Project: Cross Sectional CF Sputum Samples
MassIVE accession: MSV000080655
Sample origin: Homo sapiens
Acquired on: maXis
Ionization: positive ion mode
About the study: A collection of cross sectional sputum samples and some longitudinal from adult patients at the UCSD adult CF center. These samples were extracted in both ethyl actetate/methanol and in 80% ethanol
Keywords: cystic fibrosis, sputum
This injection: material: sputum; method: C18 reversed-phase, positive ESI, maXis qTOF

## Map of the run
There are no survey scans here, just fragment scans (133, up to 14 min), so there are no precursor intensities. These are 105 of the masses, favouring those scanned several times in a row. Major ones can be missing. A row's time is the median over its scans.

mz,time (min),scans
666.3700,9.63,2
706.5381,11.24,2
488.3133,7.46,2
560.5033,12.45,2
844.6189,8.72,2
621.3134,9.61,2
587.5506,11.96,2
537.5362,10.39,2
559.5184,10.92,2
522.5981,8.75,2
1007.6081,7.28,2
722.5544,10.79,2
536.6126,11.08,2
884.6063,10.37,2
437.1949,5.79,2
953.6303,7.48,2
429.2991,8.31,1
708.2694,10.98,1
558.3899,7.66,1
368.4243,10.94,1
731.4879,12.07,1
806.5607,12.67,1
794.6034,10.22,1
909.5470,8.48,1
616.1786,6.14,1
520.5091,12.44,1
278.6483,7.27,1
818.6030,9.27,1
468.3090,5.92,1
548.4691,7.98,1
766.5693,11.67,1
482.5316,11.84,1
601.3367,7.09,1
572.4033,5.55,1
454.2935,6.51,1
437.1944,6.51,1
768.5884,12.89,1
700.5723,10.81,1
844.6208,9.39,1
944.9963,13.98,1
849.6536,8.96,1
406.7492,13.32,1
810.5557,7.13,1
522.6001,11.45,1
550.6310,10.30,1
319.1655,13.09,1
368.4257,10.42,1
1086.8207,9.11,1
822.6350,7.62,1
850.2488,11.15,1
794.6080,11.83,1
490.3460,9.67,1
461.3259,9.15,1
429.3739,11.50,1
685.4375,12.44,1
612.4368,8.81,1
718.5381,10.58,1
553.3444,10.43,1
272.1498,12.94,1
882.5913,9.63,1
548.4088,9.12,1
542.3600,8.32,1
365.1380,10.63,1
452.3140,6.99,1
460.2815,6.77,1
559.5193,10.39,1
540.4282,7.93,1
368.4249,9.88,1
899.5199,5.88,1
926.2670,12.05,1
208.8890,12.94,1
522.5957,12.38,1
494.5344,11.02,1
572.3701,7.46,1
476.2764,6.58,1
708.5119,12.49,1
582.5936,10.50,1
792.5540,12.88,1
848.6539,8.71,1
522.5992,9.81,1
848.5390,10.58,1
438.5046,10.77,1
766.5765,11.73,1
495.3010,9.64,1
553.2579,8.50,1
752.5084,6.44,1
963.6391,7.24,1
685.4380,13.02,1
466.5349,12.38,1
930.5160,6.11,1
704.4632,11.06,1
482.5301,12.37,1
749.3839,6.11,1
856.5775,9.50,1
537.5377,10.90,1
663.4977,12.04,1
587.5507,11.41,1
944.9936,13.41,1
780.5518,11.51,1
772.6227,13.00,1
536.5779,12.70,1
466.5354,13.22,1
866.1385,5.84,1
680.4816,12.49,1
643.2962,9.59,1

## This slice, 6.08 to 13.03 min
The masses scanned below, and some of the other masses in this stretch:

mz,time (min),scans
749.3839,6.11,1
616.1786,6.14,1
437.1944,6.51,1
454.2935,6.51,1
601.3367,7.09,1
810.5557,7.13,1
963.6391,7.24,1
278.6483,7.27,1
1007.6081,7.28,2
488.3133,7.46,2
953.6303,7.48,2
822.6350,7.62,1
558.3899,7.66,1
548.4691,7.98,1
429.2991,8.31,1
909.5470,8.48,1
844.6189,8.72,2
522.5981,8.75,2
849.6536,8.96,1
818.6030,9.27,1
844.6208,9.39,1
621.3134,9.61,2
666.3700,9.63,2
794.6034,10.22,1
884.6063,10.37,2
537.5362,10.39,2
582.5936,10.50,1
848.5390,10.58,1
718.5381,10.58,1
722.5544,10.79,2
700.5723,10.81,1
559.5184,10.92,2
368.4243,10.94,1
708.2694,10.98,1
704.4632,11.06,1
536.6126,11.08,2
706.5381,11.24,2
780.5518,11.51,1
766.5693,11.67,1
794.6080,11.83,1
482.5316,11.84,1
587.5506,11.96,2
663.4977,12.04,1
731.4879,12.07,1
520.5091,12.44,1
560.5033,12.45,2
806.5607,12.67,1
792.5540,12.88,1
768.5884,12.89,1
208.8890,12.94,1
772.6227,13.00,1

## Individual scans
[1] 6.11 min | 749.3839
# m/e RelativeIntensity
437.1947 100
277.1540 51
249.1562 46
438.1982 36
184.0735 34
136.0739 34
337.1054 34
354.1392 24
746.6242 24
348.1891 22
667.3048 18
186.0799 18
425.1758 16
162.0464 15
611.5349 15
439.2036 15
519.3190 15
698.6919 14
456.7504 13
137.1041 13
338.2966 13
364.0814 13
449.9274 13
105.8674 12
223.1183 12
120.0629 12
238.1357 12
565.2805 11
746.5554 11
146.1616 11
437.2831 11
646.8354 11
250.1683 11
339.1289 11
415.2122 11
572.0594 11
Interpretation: Formula: undetermined. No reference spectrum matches.

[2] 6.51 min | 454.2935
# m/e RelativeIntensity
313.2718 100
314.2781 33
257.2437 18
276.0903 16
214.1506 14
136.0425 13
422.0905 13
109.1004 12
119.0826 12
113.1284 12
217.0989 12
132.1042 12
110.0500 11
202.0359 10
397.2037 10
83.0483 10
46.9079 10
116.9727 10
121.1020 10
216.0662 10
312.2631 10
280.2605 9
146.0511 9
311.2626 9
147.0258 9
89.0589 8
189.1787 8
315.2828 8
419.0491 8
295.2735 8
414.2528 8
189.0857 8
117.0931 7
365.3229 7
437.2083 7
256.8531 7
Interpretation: Level 3: LPE 16:0 | C21H44NO7P | [M+H]+.
Peak formulas, by exact mass: 83.0483 C5H7O+ | 89.0589 C4H9O2+ | 109.1004 C8H13+ | 116.9727 C3H2O3P+ | 121.1020 C9H13+ | 217.0989 C10H18O3P+ | 313.2718 C19H37O3+

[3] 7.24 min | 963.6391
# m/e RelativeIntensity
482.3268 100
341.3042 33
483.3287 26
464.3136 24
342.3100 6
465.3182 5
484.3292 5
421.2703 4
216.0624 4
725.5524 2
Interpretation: Ion formula C46H97N2O14P2+; adduct and structure open. (p = 0.95). Likely class: Glycerophospholipids.
Peak formulas, by exact mass: 341.3042 C21H41O3+

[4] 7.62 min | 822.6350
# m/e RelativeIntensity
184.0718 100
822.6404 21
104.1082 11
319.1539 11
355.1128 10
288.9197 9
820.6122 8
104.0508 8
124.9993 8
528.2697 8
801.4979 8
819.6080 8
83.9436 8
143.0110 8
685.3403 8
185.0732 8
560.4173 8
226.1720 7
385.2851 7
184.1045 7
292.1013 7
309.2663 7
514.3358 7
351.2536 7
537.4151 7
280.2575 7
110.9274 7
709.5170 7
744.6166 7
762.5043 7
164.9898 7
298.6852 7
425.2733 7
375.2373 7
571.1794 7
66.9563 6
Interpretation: [M+H]+ of PC O-40:5, C48H88NO7P (rule-based lipid annotation). Only the total of carbons and double bonds is known.
Peak formulas, by exact mass: 124.9993 C2H6O4P+ | 143.0110 C2H8O5P+ | 351.2536 C21H35O4+ | 385.2851 C22H42O3P+ | 709.5170 C41H74O7P+ | 822.6404 precursor

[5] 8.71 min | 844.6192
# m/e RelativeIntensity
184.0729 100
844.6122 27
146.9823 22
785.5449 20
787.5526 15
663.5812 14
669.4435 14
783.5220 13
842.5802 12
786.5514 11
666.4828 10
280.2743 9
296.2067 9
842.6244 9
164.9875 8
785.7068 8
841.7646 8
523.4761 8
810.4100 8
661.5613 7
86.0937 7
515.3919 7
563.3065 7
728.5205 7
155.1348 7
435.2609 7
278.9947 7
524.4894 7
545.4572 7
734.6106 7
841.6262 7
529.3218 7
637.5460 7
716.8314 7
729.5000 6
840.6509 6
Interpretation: Ion formula C48H88NNaO7P+; adduct and structure open. (p = 0.91). Likely class: Glycerophospholipids. This ion alone may not settle the call.
Peak formulas, by exact mass: 146.9823 C2H5NaO4P+ | 785.5449 C45H79NaO7P+ (C3H9N lost) | 786.5514 C45H80NaO7P+• | 787.5526 C44H79NNaO7P+• | 844.6122 precursor

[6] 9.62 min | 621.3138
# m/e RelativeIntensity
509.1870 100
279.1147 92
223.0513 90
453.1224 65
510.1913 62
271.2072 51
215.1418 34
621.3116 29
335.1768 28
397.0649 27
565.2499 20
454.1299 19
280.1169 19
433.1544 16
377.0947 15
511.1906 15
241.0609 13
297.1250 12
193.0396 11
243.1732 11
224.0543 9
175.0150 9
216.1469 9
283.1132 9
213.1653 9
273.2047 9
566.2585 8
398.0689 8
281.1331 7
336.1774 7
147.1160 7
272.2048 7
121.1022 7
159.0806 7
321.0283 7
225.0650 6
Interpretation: Ion C33H51O7P2+, likely [M+H]+ of C33H50O7P2; structure open. (p = 0.92). Likely class: Benzene and substituted derivatives.
Peak formulas, by exact mass: 121.1022 C9H13+ | 147.1160 C11H15+ | 159.0806 C11H11O+ | 175.0150 C6H8O4P+ | 193.0396 C3H15O5P2+ | 215.1418 C15H19O+ | 223.0513 C11H12O3P+ | 241.0609 C11H14O4P+ | 243.1732 C17H23O+ | 271.2072 C19H27O+ | 273.2047 C15H29O4+ | 279.1147 C15H20O3P+ | 281.1331 C22H17+ | 283.1132 C21H15O+ | 297.1250 C15H22O4P+ | 321.0283 C11H15O7P2+ | 433.1544 C19H31O7P2+ | 453.1224 C21H27O7P2+ | 454.1299 C21H28O7P2+• | 509.1870 C25H35O7P2+ | 510.1913 C25H36O7P2+• | 565.2499 C29H43O7P2+ (C4H8 lost) | 621.3116 precursor

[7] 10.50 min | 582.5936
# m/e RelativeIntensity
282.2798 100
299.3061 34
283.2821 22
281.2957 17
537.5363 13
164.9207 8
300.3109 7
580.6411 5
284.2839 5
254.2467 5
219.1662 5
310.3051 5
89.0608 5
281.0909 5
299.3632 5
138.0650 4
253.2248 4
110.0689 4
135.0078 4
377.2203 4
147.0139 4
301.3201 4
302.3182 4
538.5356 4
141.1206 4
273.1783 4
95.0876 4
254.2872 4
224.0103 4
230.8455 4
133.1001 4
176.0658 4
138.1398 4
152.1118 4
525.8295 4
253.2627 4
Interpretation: Tentative composition C36H76N3O2+. (p = 0.58).
Peak formulas, by exact mass: 254.2467 C16H32NO+ | 281.2957 C18H37N2+ | 282.2798 C18H36NO+ | 299.3061 C18H39N2O+ | 301.3201 C18H41N2O+ | 302.3182 C17H40N3O+ | 537.5363 C34H69N2O2+ (C2H7N lost)

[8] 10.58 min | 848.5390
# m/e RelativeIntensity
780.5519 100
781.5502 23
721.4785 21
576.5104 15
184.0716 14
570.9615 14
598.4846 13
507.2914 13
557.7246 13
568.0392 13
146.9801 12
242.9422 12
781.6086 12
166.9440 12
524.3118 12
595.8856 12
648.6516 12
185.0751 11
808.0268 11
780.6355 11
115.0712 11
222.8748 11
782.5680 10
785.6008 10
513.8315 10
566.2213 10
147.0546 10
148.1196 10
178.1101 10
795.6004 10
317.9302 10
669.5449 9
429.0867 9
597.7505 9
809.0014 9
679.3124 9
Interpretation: Tentative composition C45H80NNaO10P+. This ion alone may not settle the call. (p = 0.60).
Peak formulas, by exact mass: 146.9801 C3HNO6+• | 242.9422 C3H2NO10P+• | 566.2213 C26H40NaO10P+•

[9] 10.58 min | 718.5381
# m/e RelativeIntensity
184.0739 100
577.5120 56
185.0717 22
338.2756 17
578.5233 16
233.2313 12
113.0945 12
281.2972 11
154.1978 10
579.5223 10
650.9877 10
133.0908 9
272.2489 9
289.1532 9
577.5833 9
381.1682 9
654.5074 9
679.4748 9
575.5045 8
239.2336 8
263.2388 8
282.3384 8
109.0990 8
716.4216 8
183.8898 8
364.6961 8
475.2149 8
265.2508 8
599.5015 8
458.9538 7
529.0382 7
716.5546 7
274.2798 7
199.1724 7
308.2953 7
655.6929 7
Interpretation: Ion formula C39H77NO8P+; adduct and structure open. (p = 0.98). Likely class: Glycerophospholipids.
Peak formulas, by exact mass: 184.0739 C5H15NO4P+ | 265.2508 C18H33O+ | 308.2953 C20H38NO+ | 575.5045 C37H67O4+ | 578.5233 C33H73NO4P+ | 654.5074 C34H73NO8P+ (C5H4 lost)

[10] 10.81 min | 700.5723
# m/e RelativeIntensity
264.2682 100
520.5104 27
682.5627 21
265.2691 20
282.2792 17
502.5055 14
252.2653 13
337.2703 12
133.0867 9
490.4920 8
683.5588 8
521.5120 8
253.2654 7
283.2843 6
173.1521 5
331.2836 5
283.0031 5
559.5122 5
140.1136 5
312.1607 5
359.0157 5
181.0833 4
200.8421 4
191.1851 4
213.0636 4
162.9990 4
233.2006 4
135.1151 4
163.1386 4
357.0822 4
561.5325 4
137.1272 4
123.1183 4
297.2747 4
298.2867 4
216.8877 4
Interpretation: Level 3: HexCer 18:1;O2/16:0 | C40H77NO8 | [M+H]+.
Peak formulas, by exact mass: 264.2682 C18H34N+ | 282.2792 C18H36NO+ | 331.2836 C19H39O4+ | 520.5104 C34H66NO2+ | 559.5122 C37H67O3+ | 682.5627 C40H76NO7+ (H2O lost)

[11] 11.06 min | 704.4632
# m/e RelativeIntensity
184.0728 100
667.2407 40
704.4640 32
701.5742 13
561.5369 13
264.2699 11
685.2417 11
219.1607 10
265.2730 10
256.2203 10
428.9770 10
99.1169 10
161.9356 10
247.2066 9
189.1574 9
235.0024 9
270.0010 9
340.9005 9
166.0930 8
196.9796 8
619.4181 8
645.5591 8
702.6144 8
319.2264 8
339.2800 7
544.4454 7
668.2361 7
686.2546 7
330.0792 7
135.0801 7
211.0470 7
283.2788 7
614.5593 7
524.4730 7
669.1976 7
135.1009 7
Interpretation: Lipid: PC O-32:8 (C40H66NO7P, [M+H]+).
Peak formulas, by exact mass: 99.1169 C7H15+ | 135.0801 C9H11O+ | 135.1009 C6H15O3+ | 184.0728 C5H15NO4P+ | 219.1607 C14H21NO+• | 247.2066 C17H27O+ | 264.2699 C18H34N+ | 319.2264 C20H31O3+ | 704.4640 precursor

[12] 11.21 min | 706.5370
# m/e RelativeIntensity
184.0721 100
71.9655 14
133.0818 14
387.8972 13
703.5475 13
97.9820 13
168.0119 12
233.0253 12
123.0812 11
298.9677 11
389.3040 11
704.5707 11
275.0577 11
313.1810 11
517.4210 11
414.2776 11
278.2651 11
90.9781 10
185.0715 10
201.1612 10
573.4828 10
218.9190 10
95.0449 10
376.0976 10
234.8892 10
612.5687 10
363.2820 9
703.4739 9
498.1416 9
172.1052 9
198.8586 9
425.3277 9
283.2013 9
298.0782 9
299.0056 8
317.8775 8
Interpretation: PC 30:0, C38H76NO8P, [M+H]+; phosphatidylcholine by its class-specific fragments. Sum composition; the individual chains are not resolved.
Peak formulas, by exact mass: 123.0812 C8H11O+ | 184.0721 C5H15NO4P+ | 283.2013 C13H32O4P+ | 313.1810 C20H25O3+ | 425.3277 C25H45O5+

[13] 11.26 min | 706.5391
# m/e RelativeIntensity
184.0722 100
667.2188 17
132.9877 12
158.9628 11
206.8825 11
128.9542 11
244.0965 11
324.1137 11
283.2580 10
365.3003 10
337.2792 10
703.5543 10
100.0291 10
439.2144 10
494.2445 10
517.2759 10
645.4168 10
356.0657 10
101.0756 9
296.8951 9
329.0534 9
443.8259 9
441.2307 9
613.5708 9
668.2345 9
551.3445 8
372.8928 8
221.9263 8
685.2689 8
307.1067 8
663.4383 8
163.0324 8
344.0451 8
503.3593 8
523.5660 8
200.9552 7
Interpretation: [M+H]+ of PC 30:0, C38H76NO8P (rule-based lipid annotation).
Peak formulas, by exact mass: 184.0722 C5H15NO4P+ | 244.0965 C14H14NO3+

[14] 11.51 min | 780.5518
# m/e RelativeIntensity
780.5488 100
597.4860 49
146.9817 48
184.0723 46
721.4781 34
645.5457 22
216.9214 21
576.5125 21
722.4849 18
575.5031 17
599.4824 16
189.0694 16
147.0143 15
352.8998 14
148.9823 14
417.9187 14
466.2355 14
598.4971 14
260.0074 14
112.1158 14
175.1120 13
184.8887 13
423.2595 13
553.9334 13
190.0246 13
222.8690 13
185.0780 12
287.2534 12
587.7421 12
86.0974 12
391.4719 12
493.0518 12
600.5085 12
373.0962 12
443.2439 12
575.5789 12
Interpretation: Likely the lipid PC 36:5 (C44H78NO8P, [M+H]+). (p = 0.83).
Peak formulas, by exact mass: 86.0974 C5H12N+ | 175.1120 C12H15O+ | 184.0723 C5H15NO4P+ | 189.0694 C15H9+ | 260.0074 C9H9O7P+• | 443.2439 C22H38NO6P+• | 466.2355 C24H37NO6P+ | 575.5031 C37H67O4+ | 575.5789 C39H75O2+ | 600.5085 C35H71NO4P+ | 645.5457 C41H73O5+ | 721.4781 C41H70O8P+ (C3H9N lost) | 722.4849 C41H71O8P+• | 780.5488 precursor

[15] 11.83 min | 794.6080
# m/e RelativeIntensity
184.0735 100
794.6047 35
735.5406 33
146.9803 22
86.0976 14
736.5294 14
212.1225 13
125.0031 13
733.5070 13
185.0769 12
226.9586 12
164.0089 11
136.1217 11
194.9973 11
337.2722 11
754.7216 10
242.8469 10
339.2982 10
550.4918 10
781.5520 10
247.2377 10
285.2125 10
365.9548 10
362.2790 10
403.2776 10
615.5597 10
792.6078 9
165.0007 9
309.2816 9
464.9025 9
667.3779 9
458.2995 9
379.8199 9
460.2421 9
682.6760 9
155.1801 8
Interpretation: Tentative composition C46H85NO7P+.

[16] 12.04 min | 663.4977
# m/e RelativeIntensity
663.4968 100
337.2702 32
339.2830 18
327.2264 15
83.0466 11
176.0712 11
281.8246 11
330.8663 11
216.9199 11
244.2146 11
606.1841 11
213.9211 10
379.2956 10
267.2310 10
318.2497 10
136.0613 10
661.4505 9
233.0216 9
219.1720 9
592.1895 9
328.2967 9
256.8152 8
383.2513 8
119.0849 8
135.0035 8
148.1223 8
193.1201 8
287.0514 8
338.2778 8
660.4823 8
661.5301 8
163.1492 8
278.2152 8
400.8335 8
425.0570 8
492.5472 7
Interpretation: Small ions: 163.1492 C12H19+, 119.0849 C9H11+. Formula: undetermined. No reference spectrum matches.

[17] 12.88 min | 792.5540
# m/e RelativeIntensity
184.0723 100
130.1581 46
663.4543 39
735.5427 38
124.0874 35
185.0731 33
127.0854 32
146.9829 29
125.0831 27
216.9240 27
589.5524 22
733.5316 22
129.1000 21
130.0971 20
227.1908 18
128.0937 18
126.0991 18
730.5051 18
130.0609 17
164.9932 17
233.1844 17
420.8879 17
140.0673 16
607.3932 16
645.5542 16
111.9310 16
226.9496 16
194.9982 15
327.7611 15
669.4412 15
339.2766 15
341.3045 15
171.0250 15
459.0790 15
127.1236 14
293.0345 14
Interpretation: Tentative composition C45H79NO8P+.

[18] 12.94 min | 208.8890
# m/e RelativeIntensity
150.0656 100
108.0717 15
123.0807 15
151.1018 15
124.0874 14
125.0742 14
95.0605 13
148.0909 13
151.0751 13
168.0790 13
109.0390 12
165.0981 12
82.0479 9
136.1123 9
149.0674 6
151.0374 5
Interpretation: Formula: undetermined. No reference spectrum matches.

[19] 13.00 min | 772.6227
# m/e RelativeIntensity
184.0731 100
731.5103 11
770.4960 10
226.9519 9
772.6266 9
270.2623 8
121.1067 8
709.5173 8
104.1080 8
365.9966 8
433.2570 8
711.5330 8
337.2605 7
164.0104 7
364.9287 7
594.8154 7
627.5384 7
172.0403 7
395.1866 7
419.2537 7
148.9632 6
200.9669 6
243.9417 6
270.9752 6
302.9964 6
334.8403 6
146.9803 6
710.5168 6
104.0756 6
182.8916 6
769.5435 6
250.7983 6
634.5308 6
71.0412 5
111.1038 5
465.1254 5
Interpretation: Ion C44H87NO7P+, likely [M+H]+ of C44H86NO7P; structure open. (p = 0.75). Likely class: Glycerophospholipids.
Peak formulas, by exact mass: 104.1080 C5H14NO+ | 148.9632 C3H2O5P+ | 164.0104 C4H7NO4P+ | 172.0403 C10H6NO2+ | 184.0731 C5H15NO4P+ | 419.2537 C21H40O6P+ | 627.5384 C41H71O4+ | 772.6266 precursor

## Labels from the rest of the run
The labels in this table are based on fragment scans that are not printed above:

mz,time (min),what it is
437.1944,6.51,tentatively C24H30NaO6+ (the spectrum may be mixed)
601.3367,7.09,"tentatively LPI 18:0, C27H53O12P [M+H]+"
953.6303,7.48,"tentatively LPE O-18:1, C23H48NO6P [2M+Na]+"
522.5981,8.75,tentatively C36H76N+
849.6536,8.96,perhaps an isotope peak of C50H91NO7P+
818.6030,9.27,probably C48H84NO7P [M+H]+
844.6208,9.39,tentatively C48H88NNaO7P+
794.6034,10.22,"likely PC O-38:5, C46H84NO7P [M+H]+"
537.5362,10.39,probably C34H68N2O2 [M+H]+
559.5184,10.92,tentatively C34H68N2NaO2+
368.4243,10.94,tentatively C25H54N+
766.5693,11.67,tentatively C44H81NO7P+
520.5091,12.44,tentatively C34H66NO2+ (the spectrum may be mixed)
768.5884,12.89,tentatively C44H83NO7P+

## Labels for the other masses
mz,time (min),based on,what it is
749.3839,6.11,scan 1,unassigned
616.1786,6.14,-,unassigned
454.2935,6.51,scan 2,"LPE 16:0, C21H44NO7P [M+H]+"
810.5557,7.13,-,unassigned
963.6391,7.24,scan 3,C46H97N2O14P2+
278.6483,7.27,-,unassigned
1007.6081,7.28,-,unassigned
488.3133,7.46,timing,probably [M+Na]+ of the molecule that gives 953.6303 (tentatively LPE O-18:1)
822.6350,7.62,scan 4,"PC O-40:5, C48H88NO7P [M+H]+"
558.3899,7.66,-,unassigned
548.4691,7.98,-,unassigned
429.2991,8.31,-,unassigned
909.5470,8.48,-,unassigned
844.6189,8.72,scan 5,probably C48H88NNaO7P+
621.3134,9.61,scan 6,probably C33H50O7P2 [M+H]+
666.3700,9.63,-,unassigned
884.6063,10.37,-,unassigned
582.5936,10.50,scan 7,tentatively C36H76N3O2+
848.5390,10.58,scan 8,tentatively C45H80NNaO10P+
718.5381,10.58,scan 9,C39H77NO8P+
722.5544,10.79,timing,probably [M+Na]+ of the molecule that gives 700.5723 (HexCer 18:1;O2/16:0)
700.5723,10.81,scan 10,"HexCer 18:1;O2/16:0, C40H77NO8 [M+H]+"
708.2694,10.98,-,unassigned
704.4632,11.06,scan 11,"PC O-32:8, C40H66NO7P [M+H]+"
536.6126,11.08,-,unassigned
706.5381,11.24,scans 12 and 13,"PC 30:0, C38H76NO8P [M+H]+"
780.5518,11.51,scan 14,"likely PC 36:5, C44H78NO8P [M+H]+"
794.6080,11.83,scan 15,tentatively C46H85NO7P+
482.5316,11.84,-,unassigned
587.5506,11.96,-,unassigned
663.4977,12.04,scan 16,unassigned
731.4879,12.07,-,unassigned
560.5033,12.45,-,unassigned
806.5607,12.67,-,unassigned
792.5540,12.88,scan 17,tentatively C45H79NO8P+
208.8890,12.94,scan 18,unassigned
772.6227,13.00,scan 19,probably C44H86NO7P [M+H]+

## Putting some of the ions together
- At 7.48 min, 2 masses probably come from one molecule, tentatively LPE O-18:1 (C23H48NO6P): 953.6303 [2M+Na]+ and 488.3133 [M+Na]+.
- At 10.81 min, 2 masses probably come from one molecule, HexCer 18:1;O2/16:0 (C40H77NO8): 700.5723 [M+H]+ and 722.5544 [M+Na]+.